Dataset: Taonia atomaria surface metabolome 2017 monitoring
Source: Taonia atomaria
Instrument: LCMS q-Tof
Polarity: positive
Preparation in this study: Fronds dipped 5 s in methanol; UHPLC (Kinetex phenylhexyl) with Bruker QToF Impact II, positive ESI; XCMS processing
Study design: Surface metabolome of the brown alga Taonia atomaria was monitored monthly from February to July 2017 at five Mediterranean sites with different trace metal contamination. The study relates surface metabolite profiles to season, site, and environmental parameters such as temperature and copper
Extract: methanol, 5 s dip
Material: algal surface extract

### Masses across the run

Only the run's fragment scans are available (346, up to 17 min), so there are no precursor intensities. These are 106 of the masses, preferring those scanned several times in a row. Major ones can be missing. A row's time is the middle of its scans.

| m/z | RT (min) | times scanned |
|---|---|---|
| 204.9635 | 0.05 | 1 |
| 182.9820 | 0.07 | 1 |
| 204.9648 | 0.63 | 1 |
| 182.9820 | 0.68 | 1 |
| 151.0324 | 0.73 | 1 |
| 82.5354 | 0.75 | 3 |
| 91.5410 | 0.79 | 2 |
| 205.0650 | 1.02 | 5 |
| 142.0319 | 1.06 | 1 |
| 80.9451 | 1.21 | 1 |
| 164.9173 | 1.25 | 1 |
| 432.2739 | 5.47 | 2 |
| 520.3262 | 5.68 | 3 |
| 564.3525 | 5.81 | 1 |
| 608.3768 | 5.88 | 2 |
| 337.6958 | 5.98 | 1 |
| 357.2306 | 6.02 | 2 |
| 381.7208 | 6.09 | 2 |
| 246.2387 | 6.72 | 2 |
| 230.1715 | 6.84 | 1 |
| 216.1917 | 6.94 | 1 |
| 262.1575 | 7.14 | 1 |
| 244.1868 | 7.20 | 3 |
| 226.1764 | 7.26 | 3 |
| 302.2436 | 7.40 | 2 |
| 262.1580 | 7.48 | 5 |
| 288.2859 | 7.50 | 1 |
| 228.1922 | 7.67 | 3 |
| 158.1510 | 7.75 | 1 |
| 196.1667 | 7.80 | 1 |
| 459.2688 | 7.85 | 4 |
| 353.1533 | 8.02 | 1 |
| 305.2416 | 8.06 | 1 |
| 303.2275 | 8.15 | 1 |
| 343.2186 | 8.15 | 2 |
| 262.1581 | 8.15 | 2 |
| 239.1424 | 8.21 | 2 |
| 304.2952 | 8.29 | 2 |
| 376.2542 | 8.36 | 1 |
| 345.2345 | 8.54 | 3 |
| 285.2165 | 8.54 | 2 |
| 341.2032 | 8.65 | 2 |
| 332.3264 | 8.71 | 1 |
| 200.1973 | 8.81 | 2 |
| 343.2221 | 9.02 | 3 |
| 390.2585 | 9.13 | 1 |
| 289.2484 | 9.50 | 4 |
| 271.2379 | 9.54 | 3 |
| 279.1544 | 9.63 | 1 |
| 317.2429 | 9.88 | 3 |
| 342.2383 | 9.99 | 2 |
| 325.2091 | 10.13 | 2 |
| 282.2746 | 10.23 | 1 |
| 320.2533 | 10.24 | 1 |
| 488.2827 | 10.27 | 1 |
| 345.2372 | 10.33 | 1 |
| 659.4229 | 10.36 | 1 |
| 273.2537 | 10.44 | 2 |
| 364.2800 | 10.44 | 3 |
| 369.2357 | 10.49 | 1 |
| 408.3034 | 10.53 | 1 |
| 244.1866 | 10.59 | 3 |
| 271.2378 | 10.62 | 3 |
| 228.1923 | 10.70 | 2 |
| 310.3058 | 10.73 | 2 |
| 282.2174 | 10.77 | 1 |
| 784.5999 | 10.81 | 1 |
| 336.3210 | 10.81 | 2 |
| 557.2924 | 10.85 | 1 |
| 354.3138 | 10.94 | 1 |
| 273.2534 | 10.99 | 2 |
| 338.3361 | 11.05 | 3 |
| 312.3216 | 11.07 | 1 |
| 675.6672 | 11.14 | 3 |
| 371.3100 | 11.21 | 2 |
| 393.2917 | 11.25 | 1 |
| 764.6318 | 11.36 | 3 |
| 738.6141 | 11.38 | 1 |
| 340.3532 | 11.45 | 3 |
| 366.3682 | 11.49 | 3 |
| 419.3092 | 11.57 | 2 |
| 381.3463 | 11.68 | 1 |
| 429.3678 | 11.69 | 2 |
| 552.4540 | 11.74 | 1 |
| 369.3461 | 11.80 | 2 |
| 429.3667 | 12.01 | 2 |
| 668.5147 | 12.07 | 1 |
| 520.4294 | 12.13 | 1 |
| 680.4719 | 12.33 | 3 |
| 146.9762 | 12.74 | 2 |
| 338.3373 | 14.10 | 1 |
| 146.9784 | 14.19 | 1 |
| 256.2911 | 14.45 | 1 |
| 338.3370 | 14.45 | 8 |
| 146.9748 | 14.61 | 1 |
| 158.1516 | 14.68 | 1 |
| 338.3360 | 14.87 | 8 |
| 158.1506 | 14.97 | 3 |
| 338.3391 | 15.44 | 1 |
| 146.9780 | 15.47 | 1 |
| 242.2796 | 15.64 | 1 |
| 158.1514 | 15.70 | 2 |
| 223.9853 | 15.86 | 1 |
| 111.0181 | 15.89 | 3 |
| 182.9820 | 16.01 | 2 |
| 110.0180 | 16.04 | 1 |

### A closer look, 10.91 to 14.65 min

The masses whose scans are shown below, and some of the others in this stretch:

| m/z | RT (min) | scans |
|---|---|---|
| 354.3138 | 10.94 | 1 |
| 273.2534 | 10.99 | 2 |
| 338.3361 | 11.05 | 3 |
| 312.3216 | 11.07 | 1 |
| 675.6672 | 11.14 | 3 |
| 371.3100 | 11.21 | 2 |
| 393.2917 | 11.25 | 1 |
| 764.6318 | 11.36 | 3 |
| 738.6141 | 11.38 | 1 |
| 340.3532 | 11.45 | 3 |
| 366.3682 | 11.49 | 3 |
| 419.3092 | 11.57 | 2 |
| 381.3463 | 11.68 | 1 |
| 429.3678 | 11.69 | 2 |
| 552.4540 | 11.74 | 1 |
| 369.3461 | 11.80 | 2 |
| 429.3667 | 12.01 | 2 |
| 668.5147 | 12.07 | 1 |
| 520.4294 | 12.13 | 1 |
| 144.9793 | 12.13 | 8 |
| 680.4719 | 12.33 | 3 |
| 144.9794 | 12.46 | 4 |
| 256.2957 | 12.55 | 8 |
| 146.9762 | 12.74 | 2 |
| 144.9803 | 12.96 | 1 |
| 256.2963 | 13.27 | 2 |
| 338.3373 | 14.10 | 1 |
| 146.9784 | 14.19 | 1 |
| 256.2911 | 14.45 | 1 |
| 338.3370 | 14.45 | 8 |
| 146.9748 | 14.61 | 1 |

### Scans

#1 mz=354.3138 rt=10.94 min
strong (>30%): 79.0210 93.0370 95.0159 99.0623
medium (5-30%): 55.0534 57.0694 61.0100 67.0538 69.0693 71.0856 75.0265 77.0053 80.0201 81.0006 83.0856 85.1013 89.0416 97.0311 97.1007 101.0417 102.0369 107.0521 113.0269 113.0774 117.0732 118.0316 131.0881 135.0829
Fragments with one fitting formula: 97.1007 C7H13+, 85.1013 C6H13+, 83.0856 C6H11+, 71.0856 C5H11+, 69.0693 C5H9+, 67.0538 C5H7+, 57.0694 C4H9+, 55.0534 C4H7+. No confident formula. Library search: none.

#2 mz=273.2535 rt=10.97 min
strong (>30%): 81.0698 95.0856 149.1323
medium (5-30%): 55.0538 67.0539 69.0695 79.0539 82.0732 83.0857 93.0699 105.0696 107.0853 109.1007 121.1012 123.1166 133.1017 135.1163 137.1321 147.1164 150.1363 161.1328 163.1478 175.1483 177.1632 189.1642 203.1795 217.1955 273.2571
Composition C20H33+; not identified further.
Peaks:
- 55.0538 C4H7+
- 67.0539 C5H7+
- 69.0695 C5H9+
- 79.0539 C6H7+
- 81.0698 C6H9+
- 83.0857 C6H11+
- 93.0699 C7H9+
- 95.0856 C7H11+
- 105.0696 C8H9+
- 107.0853 C8H11+
- 109.1007 C8H13+
- 123.1166 C9H15+
- 133.1017 C10H13+
- 135.1163 C10H15+
- 137.1321 C10H17+
- 147.1164 C11H15+
- 149.1323 C11H17+
- 161.1328 C12H17+
- 163.1478 C12H19+
- 175.1483 C13H19+ (C7H14 lost)
- 177.1632 C13H21+ (C7H12 lost)
- 189.1642 C14H21+ (C6H12 lost)
- 203.1795 C15H23+ (C5H10 lost)
- 217.1955 C16H25+ (C4H8 lost)
- 273.2571 C20H33+ (precursor)

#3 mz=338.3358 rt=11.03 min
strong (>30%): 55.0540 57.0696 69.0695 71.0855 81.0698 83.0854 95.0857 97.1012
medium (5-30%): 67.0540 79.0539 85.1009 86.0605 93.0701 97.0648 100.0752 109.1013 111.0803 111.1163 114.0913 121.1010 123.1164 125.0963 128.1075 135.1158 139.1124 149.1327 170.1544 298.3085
Fragments with one fitting formula: 128.1075 C7H14NO+, 125.0963 C8H13O+, 123.1164 C9H15+, 111.1163 C8H15+, 109.1013 C8H13+, 97.1012 C7H13+, 97.0648 C6H9O+, 95.0857 C7H11+, 93.0701 C7H9+, 86.0605 C4H8NO+, 85.1009 C6H13+, 83.0854 C6H11+, 81.0698 C6H9+, 79.0539 C6H7+, 71.0855 C5H11+, 69.0695 C5H9+, 67.0540 C5H7+, 57.0696 C4H9+, 55.0540 C4H7+. No confident formula. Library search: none.

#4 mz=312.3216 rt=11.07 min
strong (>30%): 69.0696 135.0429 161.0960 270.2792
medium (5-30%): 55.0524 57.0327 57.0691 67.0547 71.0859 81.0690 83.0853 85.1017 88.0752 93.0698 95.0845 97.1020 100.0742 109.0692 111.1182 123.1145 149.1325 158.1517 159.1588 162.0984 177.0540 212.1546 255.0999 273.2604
Ion formula probably C20H42NO+.

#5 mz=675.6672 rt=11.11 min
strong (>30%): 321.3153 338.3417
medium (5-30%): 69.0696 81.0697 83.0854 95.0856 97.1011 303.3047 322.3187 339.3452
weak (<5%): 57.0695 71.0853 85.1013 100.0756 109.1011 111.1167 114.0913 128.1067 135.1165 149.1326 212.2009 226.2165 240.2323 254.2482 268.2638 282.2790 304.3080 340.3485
Composition C44H87N2O2+; not identified further.
Peaks:
- 69.0696 C5H9+
- 81.0697 C6H9+
- 83.0854 C6H11+
- 95.0856 C7H11+
- 97.1011 C7H13+
- 111.1167 C8H15+
- 303.3047 C22H39+
- 321.3153 C22H41O+
- 338.3417 C22H44NO+

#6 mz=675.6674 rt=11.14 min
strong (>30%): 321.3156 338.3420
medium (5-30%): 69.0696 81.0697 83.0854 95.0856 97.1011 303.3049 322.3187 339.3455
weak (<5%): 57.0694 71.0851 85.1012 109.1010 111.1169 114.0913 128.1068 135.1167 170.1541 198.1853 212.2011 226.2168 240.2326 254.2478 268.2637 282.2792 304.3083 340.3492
Composition C44H87N2O2+; not identified further.
Peaks:
- 69.0696 C5H9+
- 81.0697 C6H9+
- 83.0854 C6H11+
- 95.0856 C7H11+
- 97.1011 C7H13+
- 111.1169 C8H15+
- 303.3049 C22H39+
- 321.3156 C22H41O+
- 338.3420 C22H44NO+

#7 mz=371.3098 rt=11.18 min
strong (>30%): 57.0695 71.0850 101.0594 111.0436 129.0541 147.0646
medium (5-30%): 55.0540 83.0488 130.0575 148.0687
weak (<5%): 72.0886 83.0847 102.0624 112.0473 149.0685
[M+H]+ of C22H42O4, probably Di(2-ethylhexyl) adipate, CCCCC(CC)COC(=O)CCCCC(=O)OCC(CC)CCCC.
Possible structures for C22H42O4 [M+H]+ (probability):
- Di(2-ethylhexyl) adipate, CCCCC(CC)COC(=O)CCCCC(=O)OCC(CC)CCCC, p=0.89
- something else, p=0.11
Peaks:
- 55.0540 C4H7+
- 57.0695 C4H9+ (piece *CCCC)
- 71.0850 C5H11+
- 83.0488 C5H7O+
- 101.0594 C5H9O2+
- 111.0436 C6H7O2+
- 129.0541 C6H9O3+
- 147.0646 C6H11O4+

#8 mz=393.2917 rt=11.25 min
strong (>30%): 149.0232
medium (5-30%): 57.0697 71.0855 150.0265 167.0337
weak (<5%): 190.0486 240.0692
Comes out with scan 7, and together they fit one molecule, C22H42O4, as [M+H]+ there and [M+Na]+ here. The ion is then C22H42NaO4+.

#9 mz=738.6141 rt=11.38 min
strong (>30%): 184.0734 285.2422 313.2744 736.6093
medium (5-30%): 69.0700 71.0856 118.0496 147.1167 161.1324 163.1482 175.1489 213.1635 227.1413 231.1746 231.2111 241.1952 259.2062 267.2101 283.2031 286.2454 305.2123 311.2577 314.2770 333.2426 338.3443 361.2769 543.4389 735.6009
Fragments with one fitting formula: 163.1482 C12H19+, 161.1324 C12H17+, 147.1167 C11H15+, 118.0496 C4H8NO3+, 71.0856 C5H11+, 69.0700 C5H9+. No confident formula. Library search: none.

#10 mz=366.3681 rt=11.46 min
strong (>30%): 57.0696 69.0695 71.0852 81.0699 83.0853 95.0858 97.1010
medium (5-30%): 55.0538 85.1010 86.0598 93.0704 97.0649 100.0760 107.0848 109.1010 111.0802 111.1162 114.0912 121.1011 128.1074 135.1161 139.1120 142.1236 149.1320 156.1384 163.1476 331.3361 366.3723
C24H48NO+; most likely C24H47NO as [M+H]+. No structure assigned.
Peaks:
- 55.0538 C4H7+
- 57.0696 C4H9+
- 69.0695 C5H9+
- 71.0852 C5H11+
- 81.0699 C6H9+
- 83.0853 C6H11+
- 85.1010 C6H13+
- 86.0598 C4H8NO+
- 93.0704 C7H9+
- 95.0858 C7H11+
- 97.0649 C6H9O+
- 97.1010 C7H13+
- 100.0760 C5H10NO+
- 107.0848 C8H11+
- 109.1010 C8H13+
- 111.0802 C7H11O+
- 111.1162 C8H15+
- 114.0912 C6H12NO+
- 128.1074 C7H14NO+
- 135.1161 C10H15+
- 139.1120 C9H15O+
- 149.1320 C11H17+
- 156.1384 C9H18NO+
- 163.1476 C12H19+
- 331.3361 C24H43+ (H2O + NH3 lost)
- 366.3723 C24H48NO+ (precursor)

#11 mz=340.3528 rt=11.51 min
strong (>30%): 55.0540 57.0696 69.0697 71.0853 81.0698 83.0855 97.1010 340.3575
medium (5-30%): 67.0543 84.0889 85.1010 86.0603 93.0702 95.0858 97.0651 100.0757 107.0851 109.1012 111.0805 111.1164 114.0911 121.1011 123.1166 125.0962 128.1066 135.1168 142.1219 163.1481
Ion formula probably C22H46NO+.
Possible structures for C22H45NO [M+H]+ (probability):
- Docosanamide, CCCCCCCCCCCCCCCCCCCCCC(N)=O, p=0.15
- something else, p=0.85
Peaks:
- 55.0540 C4H7+
- 57.0696 C4H9+
- 67.0543 C5H7+
- 69.0697 C5H9+
- 71.0853 C5H11+
- 81.0698 C6H9+
- 83.0855 C6H11+
- 85.1010 C6H13+
- 86.0603 C4H8NO+
- 93.0702 C7H9+
- 95.0858 C7H11+
- 97.0651 C6H9O+
- 97.1010 C7H13+
- 100.0757 C5H10NO+
- 107.0851 C8H11+
- 109.1012 C8H13+
- 111.0805 C7H11O+
- 111.1164 C8H15+
- 114.0911 C6H12NO+
- 123.1166 C9H15+
- 125.0962 C8H13O+
- 128.1066 C7H14NO+
- 135.1168 C10H15+
- 142.1219 C8H16NO+
- 163.1481 C12H19+
- 340.3575 C22H46NO+ (precursor)

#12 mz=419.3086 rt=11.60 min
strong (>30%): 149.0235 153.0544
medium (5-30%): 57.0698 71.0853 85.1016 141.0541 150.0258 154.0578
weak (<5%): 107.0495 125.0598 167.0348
Ion formula probably C24H44NaO4+. This scan alone may not settle the call.
Peaks:
- 57.0698 C4H9+
- 71.0853 C5H11+
- 85.1016 C6H13+
- 107.0495 C7H7O+
- 141.0541 C7H9O3+
- 153.0544 C8H9O3+

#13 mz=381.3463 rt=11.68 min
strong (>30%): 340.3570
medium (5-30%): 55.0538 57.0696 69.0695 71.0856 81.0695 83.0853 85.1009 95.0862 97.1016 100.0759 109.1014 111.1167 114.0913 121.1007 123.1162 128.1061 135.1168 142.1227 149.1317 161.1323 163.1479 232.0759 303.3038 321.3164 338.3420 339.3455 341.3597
Neutral losses: HNCO to 338.3420. Fragments with one fitting formula: 163.1479 C12H19+, 161.1323 C12H17+, 149.1317 C11H17+, 142.1227 C8H16NO+, 135.1168 C10H15+, 123.1162 C9H15+, 111.1167 C8H15+, 109.1014 C8H13+, 100.0759 C5H10NO+, 97.1016 C7H13+, 95.0862 C7H11+, 85.1009 C6H13+, 83.0853 C6H11+, 81.0695 C6H9+, 71.0856 C5H11+, 69.0695 C5H9+, 57.0696 C4H9+, 55.0538 C4H7+. No confident formula. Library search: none.

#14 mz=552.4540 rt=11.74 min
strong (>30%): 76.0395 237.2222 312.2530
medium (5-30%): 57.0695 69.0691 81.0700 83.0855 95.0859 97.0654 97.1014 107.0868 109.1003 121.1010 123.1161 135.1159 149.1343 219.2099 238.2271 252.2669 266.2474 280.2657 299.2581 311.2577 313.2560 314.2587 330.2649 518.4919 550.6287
[M+H]+ of C33H61NO5; a weak lead is CC(C)CCCCCCCC=CCCC(=O)OC(CCCCCCCCCCC(C)C)CC(=O)NCC(=O)O or something close to it. Likely class: Carboxylic acids and derivatives.
Possible structures for C33H61NO5 [M+H]+ (probability):
- CC(C)CCCCCCCC=CCCC(=O)OC(CCCCCCCCCCC(C)C)CC(=O)NCC(=O)O, p=0.18
- 2-[8-[(Z)-pentadec-9-enoyl]oxyhexadecanoylamino]acetic acid, CCCCCC=CCCCCCCCC(=O)OC(CCCCCCCC)CCCCCCC(=O)NCC(=O)O, p=0.09
- something else, p=0.73
Peaks:
- 57.0695 C4H9+
- 69.0691 C5H9+
- 76.0395 C2H6NO2+
- 81.0700 C6H9+
- 83.0855 C6H11+
- 95.0859 C7H11+
- 97.0654 C6H9O+
- 97.1014 C7H13+
- 109.1003 C8H13+
- 123.1161 C9H15+
- 135.1159 C10H15+
- 219.2099 C16H27+
- 237.2222 C16H29O+
- 252.2669 C17H34N+
- 266.2474 C17H32NO+
- 299.2581 C18H35O3+
- 311.2577 C19H35O3+
- 312.2530 C18H34NO3+
- 330.2649 C18H36NO4+

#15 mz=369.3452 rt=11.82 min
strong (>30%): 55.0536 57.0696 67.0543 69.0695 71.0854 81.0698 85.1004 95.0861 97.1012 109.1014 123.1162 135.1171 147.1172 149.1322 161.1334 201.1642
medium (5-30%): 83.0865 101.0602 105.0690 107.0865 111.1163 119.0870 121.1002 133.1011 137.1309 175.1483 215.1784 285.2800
Fragments with one fitting formula: 149.1322 C11H17+, 147.1172 C11H15+, 135.1171 C10H15+, 133.1011 C10H13+, 123.1162 C9H15+, 111.1163 C8H15+, 109.1014 C8H13+, 105.0690 C8H9+, 101.0602 C5H9O2+, 97.1012 C7H13+, 95.0861 C7H11+, 85.1004 C6H13+, 81.0698 C6H9+, 71.0854 C5H11+, 69.0695 C5H9+, 67.0543 C5H7+, 57.0696 C4H9+, 55.0536 C4H7+. Tentative formulas, best first: C22H45N2O2+, score 0.29. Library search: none. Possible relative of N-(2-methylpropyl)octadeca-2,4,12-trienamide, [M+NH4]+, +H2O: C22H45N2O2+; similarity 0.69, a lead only.

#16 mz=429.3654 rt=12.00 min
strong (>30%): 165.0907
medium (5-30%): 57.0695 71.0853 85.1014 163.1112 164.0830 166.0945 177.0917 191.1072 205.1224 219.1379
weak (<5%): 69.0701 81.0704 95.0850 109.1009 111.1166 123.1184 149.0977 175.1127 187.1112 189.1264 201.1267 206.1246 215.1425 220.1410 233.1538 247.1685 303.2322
Tentative formulas, best first: C24H49N2O4+, score 0.63. The first would be C24H48N2O4 as [M+H]+. If C24H49N2O4+: assigned product ions: 219.1379 C14H19O2+, 205.1224 C13H17O2+, 191.1072 C12H15O2+, 177.0917 C11H13O2+, 165.0907 C10H13O2+, 163.1112 C11H15O+, 95.0850 C7H11+, 85.1014 C6H13+, 81.0704 C6H9+, 71.0853 C5H11+, 57.0695 C4H9+. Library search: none.

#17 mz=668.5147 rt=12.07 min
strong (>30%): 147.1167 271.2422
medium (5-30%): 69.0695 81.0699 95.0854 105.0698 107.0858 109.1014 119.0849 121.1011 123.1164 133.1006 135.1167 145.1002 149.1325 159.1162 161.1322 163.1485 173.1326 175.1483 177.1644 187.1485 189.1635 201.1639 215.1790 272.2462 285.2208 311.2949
Fragments with one fitting formula: 173.1326 C13H17+, 163.1485 C12H19+, 161.1322 C12H17+, 159.1162 C12H15+, 149.1325 C11H17+, 147.1167 C11H15+, 145.1002 C11H13+, 135.1167 C10H15+, 133.1006 C10H13+, 123.1164 C9H15+, 119.0849 C9H11+, 109.1014 C8H13+, 107.0858 C8H11+, 105.0698 C8H9+, 95.0854 C7H11+, 81.0699 C6H9+, 69.0695 C5H9+. No confident formula. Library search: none.

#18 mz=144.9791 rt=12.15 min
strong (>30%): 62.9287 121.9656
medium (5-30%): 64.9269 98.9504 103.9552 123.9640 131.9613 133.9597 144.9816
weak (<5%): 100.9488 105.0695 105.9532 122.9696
Likely inorganic or metal-containing ion.

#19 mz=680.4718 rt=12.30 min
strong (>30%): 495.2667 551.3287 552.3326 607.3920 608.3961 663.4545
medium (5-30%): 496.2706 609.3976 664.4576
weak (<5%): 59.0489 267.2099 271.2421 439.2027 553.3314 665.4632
[M+NH4]+ of C42H63O4P, probably Tris(2,4-di-tert-butylphenyl)phosphate, CC(C)(C)c1ccc(OP(=O)(Oc2ccc(C(C)(C)C)cc2C(C)(C)C)Oc2ccc(C(C)(C)C)cc2C(C)(C)C)c(C(C)(C)C)c1.
Possible structures for C42H63O4P [M+NH4]+ (probability):
- Tris(2,4-di-tert-butylphenyl)phosphate, CC(C)(C)c1ccc(OP(=O)(Oc2ccc(C(C)(C)C)cc2C(C)(C)C)Oc2ccc(C(C)(C)C)cc2C(C)(C)C)c(C(C)(C)C)c1, p=0.80
- something else, p=0.20
Peaks:
- 495.2667 C30H40O4P+
- 551.3287 C34H48O4P+
- 607.3920 C38H56O4P+ (C4H11N lost)
- 663.4545 C42H64O4P+ (NH3 lost)

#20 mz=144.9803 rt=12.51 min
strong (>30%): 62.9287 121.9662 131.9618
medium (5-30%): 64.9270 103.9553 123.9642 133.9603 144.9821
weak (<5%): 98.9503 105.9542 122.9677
Likely inorganic or metal-containing ion.

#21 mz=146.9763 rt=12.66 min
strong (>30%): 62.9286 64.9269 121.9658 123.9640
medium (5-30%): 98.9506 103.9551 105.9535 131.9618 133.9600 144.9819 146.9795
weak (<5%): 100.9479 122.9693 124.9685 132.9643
Likely inorganic or metal-containing ion.

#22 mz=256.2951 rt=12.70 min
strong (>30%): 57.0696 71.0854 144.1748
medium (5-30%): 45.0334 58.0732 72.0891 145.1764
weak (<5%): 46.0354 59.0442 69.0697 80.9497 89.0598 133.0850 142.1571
Ion formula probably C17H38N+.
Peaks:
- 57.0696 C4H9+
- 71.0854 C5H11+
- 144.1748 C9H22N+

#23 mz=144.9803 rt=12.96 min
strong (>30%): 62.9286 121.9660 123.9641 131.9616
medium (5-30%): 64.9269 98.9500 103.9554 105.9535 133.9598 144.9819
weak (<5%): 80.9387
Likely inorganic or metal-containing ion.

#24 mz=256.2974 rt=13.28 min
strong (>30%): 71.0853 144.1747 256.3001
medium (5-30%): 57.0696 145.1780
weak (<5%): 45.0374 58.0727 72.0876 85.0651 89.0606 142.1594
Ion formula probably C17H38N+.
Peaks:
- 57.0696 C4H9+
- 71.0853 C5H11+
- 142.1594 C9H20N+
- 144.1747 C9H22N+
- 256.3001 C17H38N+ (precursor)

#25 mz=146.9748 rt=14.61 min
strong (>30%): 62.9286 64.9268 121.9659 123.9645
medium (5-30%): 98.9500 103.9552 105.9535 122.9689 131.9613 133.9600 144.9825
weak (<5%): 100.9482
Likely inorganic or metal-containing ion.

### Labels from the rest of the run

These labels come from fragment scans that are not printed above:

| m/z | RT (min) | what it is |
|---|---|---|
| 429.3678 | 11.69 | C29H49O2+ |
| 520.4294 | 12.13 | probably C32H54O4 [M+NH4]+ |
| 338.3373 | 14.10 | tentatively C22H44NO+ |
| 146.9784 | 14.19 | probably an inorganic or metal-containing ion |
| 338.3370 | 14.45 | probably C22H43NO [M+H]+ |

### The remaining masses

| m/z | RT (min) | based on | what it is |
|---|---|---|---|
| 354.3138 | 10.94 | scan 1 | unknown |
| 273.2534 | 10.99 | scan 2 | C20H33+ |
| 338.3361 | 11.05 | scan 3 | unknown |
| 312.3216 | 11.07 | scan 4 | tentatively C20H42NO+ |
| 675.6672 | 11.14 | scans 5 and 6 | C44H87N2O2+ |
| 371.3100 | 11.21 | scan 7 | likely Di(2-ethylhexyl) adipate, C22H42O4 [M+H]+, usually a lab contaminant |
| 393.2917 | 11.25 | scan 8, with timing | probably [M+Na]+ of the molecule that gives 371.3100 (likely Di(2-ethylhexyl) adipate), usually a lab contaminant |
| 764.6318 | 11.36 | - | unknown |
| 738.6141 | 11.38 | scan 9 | unknown |
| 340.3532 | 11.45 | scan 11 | tentatively C22H46NO+ |
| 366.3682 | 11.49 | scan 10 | probably C24H47NO [M+H]+ |
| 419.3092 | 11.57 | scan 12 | tentatively C24H44NaO4+ |
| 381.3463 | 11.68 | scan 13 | unknown |
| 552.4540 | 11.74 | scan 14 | tentatively CC(C)CCCCCCCC=CCCC(=O)OC(CCCCCCCCCCC(C)C)CC(=O)NCC(=O)O or an isomer, C33H61NO5 [M+H]+ |
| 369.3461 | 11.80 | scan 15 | unknown |
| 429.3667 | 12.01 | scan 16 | unknown |
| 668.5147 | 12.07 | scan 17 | unknown |
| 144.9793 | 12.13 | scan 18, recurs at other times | probably an inorganic or metal-containing ion (perhaps background, or a peak's tail) |
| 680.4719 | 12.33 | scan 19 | likely Tris(2,4-di-tert-butylphenyl)phosphate, C42H63O4P [M+NH4]+, usually a lab contaminant |
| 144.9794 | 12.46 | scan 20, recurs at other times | probably an inorganic or metal-containing ion (perhaps background, or a peak's tail) |
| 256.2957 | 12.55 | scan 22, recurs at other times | tentatively C17H38N+ (perhaps background, or a peak's tail) |
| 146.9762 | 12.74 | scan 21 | probably an inorganic or metal-containing ion |
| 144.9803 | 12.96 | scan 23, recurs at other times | probably an inorganic or metal-containing ion (perhaps background, or a peak's tail) |
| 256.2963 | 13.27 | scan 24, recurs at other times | tentatively C17H38N+ (perhaps background, or a peak's tail) |
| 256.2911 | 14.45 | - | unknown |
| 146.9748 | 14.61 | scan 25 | probably an inorganic or metal-containing ion |

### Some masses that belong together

- At 11.21 min, 2 masses probably come from one molecule, likely Di(2-ethylhexyl) adipate (C22H42O4), usually a lab contaminant: 371.3100 [M+H]+ and 393.2917 [M+Na]+.